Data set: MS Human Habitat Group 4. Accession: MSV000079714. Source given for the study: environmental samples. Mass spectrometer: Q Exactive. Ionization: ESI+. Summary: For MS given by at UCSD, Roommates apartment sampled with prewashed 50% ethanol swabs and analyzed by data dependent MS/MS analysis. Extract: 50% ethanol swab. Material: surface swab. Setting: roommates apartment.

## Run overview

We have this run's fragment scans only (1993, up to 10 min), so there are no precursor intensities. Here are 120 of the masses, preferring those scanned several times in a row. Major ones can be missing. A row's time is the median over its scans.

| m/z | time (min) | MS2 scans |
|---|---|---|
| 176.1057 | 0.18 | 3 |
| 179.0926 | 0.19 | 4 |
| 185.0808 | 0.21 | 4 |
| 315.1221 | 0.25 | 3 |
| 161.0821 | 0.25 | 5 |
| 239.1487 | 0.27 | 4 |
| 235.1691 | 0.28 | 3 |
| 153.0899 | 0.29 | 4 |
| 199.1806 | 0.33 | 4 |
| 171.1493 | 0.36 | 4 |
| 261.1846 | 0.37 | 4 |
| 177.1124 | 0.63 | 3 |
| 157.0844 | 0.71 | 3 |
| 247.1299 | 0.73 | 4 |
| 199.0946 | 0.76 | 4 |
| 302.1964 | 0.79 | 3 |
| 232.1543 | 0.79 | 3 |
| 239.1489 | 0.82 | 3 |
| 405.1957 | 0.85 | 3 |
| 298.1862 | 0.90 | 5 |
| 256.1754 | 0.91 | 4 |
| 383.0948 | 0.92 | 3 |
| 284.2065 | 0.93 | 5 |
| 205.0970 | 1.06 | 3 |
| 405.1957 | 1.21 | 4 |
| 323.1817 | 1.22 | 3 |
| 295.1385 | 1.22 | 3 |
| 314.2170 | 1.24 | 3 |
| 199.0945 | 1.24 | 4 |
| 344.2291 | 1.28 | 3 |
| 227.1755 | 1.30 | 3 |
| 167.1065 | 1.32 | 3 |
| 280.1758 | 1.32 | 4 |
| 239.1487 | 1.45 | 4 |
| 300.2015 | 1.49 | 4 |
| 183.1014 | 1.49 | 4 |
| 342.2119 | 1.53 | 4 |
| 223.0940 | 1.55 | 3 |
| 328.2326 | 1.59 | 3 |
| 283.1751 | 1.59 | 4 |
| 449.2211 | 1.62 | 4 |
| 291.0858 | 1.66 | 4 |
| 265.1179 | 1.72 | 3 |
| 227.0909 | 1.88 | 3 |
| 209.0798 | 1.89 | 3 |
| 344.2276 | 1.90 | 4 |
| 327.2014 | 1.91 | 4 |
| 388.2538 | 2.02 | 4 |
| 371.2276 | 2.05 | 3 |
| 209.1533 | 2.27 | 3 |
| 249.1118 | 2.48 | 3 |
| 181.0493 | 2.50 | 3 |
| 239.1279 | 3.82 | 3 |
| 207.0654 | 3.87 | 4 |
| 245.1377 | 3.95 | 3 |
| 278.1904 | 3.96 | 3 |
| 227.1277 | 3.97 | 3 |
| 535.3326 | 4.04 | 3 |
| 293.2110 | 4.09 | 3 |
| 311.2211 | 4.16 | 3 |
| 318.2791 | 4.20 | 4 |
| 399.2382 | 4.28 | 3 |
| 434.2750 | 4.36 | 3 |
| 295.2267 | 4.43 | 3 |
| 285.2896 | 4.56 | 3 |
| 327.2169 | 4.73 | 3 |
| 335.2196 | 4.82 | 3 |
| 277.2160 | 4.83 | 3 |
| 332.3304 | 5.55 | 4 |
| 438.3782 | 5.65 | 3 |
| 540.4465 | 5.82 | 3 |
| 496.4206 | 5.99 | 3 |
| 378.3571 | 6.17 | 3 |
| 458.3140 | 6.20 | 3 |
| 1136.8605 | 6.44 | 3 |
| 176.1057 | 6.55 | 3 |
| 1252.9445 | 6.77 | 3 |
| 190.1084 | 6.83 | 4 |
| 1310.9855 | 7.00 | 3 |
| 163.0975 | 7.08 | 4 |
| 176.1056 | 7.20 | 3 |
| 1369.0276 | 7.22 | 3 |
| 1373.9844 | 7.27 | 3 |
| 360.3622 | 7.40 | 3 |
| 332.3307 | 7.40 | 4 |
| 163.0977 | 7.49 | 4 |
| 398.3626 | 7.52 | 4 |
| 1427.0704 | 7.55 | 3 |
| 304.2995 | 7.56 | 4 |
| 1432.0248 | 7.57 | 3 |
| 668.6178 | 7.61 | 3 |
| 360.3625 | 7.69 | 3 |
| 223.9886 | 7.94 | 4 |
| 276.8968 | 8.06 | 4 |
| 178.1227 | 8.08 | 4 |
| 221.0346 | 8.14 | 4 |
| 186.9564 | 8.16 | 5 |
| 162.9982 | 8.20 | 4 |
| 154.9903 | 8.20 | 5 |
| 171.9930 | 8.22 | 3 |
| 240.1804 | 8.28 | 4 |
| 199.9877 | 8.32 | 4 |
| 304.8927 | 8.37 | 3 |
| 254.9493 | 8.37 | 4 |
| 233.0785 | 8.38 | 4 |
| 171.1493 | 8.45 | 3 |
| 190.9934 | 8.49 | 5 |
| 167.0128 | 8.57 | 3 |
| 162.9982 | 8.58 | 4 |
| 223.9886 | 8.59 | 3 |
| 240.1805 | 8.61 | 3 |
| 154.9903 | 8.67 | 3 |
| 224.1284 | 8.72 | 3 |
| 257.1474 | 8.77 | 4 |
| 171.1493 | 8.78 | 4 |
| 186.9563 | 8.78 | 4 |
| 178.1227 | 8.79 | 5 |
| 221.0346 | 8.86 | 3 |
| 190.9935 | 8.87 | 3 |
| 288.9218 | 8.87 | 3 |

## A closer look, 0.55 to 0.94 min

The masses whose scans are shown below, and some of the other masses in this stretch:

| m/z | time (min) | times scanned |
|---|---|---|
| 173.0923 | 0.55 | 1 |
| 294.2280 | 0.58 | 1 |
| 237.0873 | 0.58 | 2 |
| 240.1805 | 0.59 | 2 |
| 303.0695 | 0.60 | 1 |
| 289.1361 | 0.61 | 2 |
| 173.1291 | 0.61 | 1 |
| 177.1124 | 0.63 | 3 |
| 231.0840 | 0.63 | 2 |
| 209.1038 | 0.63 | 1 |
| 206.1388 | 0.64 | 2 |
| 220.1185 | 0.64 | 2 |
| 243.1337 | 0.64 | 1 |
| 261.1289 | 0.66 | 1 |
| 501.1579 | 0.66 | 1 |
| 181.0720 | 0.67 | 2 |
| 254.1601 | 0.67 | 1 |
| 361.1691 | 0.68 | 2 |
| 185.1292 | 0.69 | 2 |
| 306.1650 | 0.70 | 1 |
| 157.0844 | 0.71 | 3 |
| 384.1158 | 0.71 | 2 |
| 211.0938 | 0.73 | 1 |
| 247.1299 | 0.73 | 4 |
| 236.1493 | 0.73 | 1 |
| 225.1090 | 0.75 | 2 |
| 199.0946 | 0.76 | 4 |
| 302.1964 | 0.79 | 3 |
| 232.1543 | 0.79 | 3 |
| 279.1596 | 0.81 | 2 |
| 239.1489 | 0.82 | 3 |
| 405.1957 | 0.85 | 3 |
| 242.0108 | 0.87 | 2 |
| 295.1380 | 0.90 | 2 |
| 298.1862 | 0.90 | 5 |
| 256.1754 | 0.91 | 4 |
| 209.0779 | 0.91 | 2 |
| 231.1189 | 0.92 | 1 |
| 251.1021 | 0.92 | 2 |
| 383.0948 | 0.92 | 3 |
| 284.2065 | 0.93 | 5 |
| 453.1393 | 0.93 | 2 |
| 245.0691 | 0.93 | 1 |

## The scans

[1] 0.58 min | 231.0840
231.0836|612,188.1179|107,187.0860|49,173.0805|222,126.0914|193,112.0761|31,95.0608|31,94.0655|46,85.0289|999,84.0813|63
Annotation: Tentative composition C8H16NaO6+. The call may need more than this one scan. Confidence 0.74.
Peak assignments:
  231.0836: precursor
  173.0805: C8H13O4+
  85.0289: C4H5O2+

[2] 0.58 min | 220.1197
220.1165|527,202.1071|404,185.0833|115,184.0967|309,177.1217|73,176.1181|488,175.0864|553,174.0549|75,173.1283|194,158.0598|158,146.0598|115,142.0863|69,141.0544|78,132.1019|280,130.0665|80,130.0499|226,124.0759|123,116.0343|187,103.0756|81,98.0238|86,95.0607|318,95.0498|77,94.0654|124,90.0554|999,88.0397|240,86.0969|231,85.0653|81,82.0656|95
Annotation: Neutral losses: H2O + NH3 to 185.0833. Low-mass fragments fit 130.0499 C5H8NO3+, 116.0343 C4H6NO3+, 103.0756 C5H11O2+, 95.0607 C5H7N2+, 90.0554 C3H8NO2+, 88.0397 C3H6NO2+, 86.0969 C5H12N+, 85.0653 C5H9O+, 82.0656 C5H8N+. Possible markers: 86.0969 (leucine or isoleucine immonium).

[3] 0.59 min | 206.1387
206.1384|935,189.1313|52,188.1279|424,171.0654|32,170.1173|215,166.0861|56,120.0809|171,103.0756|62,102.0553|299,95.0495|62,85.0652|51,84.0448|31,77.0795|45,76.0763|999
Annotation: Level 3: C9H19NO4 | [M+H]+ | Dexpanthenol or isomer | CC(C)(CO)C(O)C(=O)NCCCO. Belongs to Lipids and lipid-like molecules > Fatty Acyls.
Peak assignments:
  206.1384: precursor
  188.1279: C9H18NO3+
  170.1173: C9H16NO2+
  103.0756: C5H11O2+
  102.0553: C4H8NO2+
  95.0495: C6H7O+
  85.0652: C5H9O+
  84.0448: C4H6NO+
  76.0763: C3H10NO+

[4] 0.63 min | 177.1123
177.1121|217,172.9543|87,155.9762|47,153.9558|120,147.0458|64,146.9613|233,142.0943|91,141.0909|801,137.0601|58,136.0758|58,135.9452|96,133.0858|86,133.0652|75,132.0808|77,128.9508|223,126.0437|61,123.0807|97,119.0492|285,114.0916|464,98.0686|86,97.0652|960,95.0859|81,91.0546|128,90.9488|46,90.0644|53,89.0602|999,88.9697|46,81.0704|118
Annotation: The ion is C8H17O4+. Confidence 1.00.
Peak assignments:
  141.0909: C8H13O2+
  123.0807: C8H11O+
  97.0652: C6H9O+
  95.0859: C7H11+
  91.0546: C7H7+
  89.0602: C4H9O2+
  81.0704: C6H9+

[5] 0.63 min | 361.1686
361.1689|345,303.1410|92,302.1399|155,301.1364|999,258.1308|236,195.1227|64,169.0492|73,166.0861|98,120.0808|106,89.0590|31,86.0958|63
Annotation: Low-mass fragments fit 120.0808 C8H10N+, 86.0958 C5H12N+.

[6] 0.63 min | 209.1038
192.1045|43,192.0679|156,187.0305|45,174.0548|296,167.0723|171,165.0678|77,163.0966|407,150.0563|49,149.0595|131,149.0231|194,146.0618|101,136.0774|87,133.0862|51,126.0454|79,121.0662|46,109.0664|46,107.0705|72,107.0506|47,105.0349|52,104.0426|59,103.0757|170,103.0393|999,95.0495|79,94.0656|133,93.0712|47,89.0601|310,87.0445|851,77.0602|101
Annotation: Low-mass fragments fit 107.0705 C4H11O3+, 103.0757 C5H11O2+, 103.0393 C4H7O3+, 94.0656 C6H8N+, 89.0601 C4H9O2+, 87.0445 C4H7O2+, 77.0602 C3H9O2+. Possible markers: 89.0601 (polyethylene glycol unit).

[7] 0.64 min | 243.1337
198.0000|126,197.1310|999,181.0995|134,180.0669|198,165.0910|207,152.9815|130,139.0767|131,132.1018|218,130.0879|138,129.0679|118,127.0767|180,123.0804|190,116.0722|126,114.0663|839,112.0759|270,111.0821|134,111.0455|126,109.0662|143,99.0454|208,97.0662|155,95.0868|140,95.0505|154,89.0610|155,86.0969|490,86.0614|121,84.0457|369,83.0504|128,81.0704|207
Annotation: Tentative composition C11H19N2O4+.

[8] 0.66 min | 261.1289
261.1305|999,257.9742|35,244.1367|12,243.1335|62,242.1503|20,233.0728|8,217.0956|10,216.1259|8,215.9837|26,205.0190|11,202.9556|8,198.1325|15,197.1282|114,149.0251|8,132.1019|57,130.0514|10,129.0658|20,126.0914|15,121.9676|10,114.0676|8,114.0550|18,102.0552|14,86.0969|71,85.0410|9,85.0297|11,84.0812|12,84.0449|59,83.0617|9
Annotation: Low-mass fragments fit 102.0552 C4H8NO2+, 86.0969 C5H12N+, 84.0812 C5H10N+, 84.0449 C4H6NO+. Possible markers: 86.0969 (leucine or isoleucine immonium), 84.0449 (glutamate or glutamine fragment).

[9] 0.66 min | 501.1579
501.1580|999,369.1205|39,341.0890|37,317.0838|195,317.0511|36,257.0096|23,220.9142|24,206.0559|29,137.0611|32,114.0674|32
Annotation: Tentative composition C20H30NaO13+. Confidence 0.62.
Chance of each structure for C20H30O13 [M+Na]+:
  Kelampayoside A, COc1cc(OC2OC(COC3OCC(O)(CO)C3O)C(O)C(O)C2O)cc(OC)c1OC (0.18)
  not listed (0.82)
Peak assignments:
  501.1580: precursor
  317.0838: C11H18NaO9+
  317.0511: C12H13O10+
  206.0559: C9H11NaO4+•

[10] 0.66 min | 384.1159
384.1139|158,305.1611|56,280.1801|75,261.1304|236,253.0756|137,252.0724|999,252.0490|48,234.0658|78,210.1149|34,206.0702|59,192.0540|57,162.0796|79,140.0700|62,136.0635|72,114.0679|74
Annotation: [M+H]+ of C14H17N5O8, probably S-N6-succinyladenosine, O=C(O)CC(Nc1ncnc2c1ncn2C1OC(CO)C(O)C1O)C(=O)O. Confidence 0.88.
Chance of each structure for C14H17N5O8 [M+H]+:
  S-N6-succinyladenosine, O=C(O)CC(Nc1ncnc2c1ncn2C1OC(CO)C(O)C1O)C(=O)O (0.88)
  not listed (0.12)
Peak assignments:
  384.1139: precursor
  252.0724: C9H10N5O4+ from *n1cnc2c(NC(CC(=O)O)C(=O)O)ncnc21
  140.0700: C7H10NO2+

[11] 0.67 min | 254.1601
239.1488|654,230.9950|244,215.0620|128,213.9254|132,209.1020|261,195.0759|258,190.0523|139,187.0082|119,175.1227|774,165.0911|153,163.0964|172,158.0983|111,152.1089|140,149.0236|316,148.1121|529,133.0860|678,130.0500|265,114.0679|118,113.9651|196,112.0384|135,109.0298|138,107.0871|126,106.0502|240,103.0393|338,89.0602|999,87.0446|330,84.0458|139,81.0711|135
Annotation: The ion is C10H24NO6+.

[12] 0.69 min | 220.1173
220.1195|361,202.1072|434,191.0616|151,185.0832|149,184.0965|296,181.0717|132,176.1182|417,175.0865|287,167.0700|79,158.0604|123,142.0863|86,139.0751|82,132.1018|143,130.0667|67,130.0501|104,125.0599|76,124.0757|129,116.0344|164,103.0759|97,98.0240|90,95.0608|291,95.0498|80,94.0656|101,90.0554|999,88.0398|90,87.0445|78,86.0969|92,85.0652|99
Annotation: [M+H]+ of C9H17NO5, probably pantothenic acid, CC(C)(CO)C(O)C(=O)NCCC(=O)O. Confidence 0.88.
Chance of each structure for C9H17NO5 [M+H]+:
  pantothenic acid, CC(C)(CO)C(O)C(=O)NCCC(=O)O (0.88)
  not listed (0.12)
Peak assignments:
  220.1195: precursor
  202.1072: C9H16NO4+
  184.0965: C9H14NO3+
  167.0700: C9H11O3+
  142.0863: C7H12NO2+
  139.0751: C8H11O2+
  132.1018: C6H14NO2+
  130.0501: C5H8NO3+
  125.0599: C7H9O2+
  124.0757: C7H10NO+
  116.0344: C4H6NO3+ from *C(=O)NCCC(=O)O
  103.0759: C5H11O2+ from *C(O)C(C)(C)CO
  98.0240: C4H4NO2+
  95.0498: C6H7O+
  94.0656: C6H8N+
  90.0554: C3H8NO2+
  88.0398: C3H6NO2+
  87.0445: C4H7O2+
  86.0969: C5H12N+
  85.0652: C5H9O+

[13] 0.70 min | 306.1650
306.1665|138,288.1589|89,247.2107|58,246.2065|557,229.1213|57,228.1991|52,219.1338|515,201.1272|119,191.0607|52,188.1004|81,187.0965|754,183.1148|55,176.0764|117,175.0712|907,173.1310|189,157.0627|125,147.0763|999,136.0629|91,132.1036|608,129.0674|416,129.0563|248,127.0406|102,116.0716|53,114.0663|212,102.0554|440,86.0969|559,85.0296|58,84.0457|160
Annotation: Ion C12H24N3O6+, likely [M+H]+ of C12H23N3O6; structure open. Confidence 0.95.
Chance of each structure for C12H23N3O6 [M+H]+:
  Ser-Ser-Leu, CC(C)CC(NC(=O)C(CO)NC(=O)C(N)CO)C(=O)O (0.14)
  Ser-Ser-Ile, CCC(C)C(NC(=O)C(CO)NC(=O)C(N)CO)C(=O)O (0.07)
  not listed (0.79)
Peak assignments:
  306.1665: precursor
  219.1338: C9H19N2O4+
  187.0965: C9H15O4+
  175.0712: C6H11N2O4+
  157.0627: C9H7N3+•
  147.0763: C5H11N2O3+
  114.0663: C4H8N3O+
  102.0554: C4H8NO2+
  86.0969: C5H12N+

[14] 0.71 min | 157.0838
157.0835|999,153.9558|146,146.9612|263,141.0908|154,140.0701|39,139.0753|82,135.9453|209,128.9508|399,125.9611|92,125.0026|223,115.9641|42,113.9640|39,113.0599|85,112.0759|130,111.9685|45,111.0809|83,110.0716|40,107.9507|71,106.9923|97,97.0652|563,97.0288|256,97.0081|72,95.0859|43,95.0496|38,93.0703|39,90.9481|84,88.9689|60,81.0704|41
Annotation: Tentative composition C6H14NaO3+. The call may need more than this one scan. Some main peaks are unassigned, so the spectrum may be mixed.

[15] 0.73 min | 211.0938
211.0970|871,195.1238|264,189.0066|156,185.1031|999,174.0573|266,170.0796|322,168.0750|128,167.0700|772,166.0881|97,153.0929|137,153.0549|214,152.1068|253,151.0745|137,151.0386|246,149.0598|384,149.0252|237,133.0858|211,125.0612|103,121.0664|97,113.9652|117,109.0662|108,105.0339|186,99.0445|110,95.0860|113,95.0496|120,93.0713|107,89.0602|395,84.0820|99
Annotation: Low-mass fragments fit 153.0549 C8H9O3+, 99.0445 C5H7O2+, 95.0860 C7H11+, 89.0602 C4H9O2+. Possible markers: 89.0602 (polyethylene glycol unit).

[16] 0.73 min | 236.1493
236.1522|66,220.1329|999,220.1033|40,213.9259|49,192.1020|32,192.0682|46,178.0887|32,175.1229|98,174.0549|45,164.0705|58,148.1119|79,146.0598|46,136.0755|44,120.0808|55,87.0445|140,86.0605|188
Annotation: Tentative composition C10H22NO5+. Some main peaks are unassigned, so the spectrum may be mixed.

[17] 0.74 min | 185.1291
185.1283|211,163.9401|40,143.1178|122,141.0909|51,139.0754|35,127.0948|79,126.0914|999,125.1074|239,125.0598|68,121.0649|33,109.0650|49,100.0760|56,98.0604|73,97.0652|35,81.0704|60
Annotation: Ion C9H17N2O2+, likely [M+H]+ of C9H16N2O2; structure open. Confidence 0.82.
Chance of each structure for C9H16N2O2 [M+H]+:
  N-[3-(2-oxopyrrolidin-1-yl)propyl]acetamide, CC(=O)NCCCN1CCCC1=O (0.47)
  not listed (0.53)
Peak assignments:
  185.1283: precursor
  143.1178: C7H15N2O+
  141.0909: C8H13O2+
  126.0914: C7H12NO+
  125.1074: C7H13N2+
  125.0598: C7H9O2+
  109.0650: C7H9O+
  100.0760: C5H10NO+
  98.0604: C5H8NO+
  81.0704: C6H9+

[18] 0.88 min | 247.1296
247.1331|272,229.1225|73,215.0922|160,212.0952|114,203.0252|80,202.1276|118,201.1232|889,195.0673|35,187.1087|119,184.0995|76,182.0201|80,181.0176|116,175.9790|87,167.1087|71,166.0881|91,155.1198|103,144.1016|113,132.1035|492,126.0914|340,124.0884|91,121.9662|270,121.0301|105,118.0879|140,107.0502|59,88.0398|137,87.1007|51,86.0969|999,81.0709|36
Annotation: Tentative composition C10H19N2O5+. Another ion of the same compound would help confirm this. Confidence 0.83.
Peak assignments:
  201.1232: C9H17N2O3+
  187.1087: C8H15N2O3+
  144.1016: C7H14NO2+
  126.0914: C7H12NO+
  88.0398: C3H6NO2+
  86.0969: C5H12N+

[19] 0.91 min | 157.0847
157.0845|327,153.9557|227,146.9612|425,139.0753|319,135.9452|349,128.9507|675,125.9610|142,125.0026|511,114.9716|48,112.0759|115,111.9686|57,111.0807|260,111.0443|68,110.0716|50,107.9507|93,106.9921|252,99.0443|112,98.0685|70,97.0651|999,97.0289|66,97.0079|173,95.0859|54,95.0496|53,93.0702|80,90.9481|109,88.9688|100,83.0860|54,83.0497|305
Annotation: Neutral losses: H2O to 139.0753. Low-mass fragments fit 112.0759 C6H10NO+, 111.0807 C7H11O+, 111.0443 C6H7O2+, 99.0443 C5H7O2+, 97.0651 C6H9O+, 97.0289 C5H5O2+, 95.0859 C7H11+, 95.0496 C6H7O+, 93.0702 C7H9+, 83.0860 C6H11+, 83.0497 C5H7O+.

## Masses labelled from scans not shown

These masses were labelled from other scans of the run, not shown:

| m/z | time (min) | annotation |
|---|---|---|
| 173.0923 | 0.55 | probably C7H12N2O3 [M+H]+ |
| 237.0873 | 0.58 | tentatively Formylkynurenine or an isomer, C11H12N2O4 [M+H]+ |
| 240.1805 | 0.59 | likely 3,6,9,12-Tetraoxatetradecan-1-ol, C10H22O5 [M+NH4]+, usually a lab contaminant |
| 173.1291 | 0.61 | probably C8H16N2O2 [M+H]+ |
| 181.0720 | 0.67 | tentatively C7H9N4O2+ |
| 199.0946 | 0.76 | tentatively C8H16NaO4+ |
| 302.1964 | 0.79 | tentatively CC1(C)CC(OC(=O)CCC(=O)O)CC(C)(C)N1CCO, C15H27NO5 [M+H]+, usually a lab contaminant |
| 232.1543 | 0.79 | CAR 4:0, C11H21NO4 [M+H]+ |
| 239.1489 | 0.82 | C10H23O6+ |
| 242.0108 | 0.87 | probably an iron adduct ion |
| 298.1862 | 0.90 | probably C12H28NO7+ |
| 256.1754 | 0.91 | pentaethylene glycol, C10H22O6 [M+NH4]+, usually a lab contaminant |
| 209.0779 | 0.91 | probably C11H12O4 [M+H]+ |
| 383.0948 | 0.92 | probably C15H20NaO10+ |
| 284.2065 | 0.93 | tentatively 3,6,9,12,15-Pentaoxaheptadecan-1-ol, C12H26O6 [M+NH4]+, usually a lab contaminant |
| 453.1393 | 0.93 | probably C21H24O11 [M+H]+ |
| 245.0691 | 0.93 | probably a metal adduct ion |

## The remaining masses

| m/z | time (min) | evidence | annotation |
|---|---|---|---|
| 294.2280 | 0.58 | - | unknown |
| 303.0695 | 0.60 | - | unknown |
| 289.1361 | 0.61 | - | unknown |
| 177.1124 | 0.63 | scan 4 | C8H17O4+ |
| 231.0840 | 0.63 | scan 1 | tentatively C8H16NaO6+ |
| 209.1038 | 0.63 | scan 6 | unknown |
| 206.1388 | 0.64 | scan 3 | tentatively Dexpanthenol or an isomer, C9H19NO4 [M+H]+ |
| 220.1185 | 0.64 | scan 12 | likely pantothenic acid, C9H17NO5 [M+H]+ |
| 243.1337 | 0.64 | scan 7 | tentatively C11H19N2O4+ |
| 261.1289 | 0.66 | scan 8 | unknown |
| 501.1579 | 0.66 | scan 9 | tentatively C20H30NaO13+ |
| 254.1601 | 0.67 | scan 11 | probably C10H24NO6+ |
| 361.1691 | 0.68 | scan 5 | unknown |
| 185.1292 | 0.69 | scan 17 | probably C9H16N2O2 [M+H]+ |
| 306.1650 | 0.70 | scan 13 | probably C12H23N3O6 [M+H]+ |
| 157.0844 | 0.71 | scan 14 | tentatively C6H14NaO3+ (the spectrum may be mixed) |
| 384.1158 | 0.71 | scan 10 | likely S-N6-succinyladenosine, C14H17N5O8 [M+H]+ |
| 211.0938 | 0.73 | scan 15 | unknown |
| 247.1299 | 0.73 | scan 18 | tentatively C10H19N2O5+ |
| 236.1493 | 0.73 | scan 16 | tentatively C10H22NO5+ (the spectrum may be mixed) |
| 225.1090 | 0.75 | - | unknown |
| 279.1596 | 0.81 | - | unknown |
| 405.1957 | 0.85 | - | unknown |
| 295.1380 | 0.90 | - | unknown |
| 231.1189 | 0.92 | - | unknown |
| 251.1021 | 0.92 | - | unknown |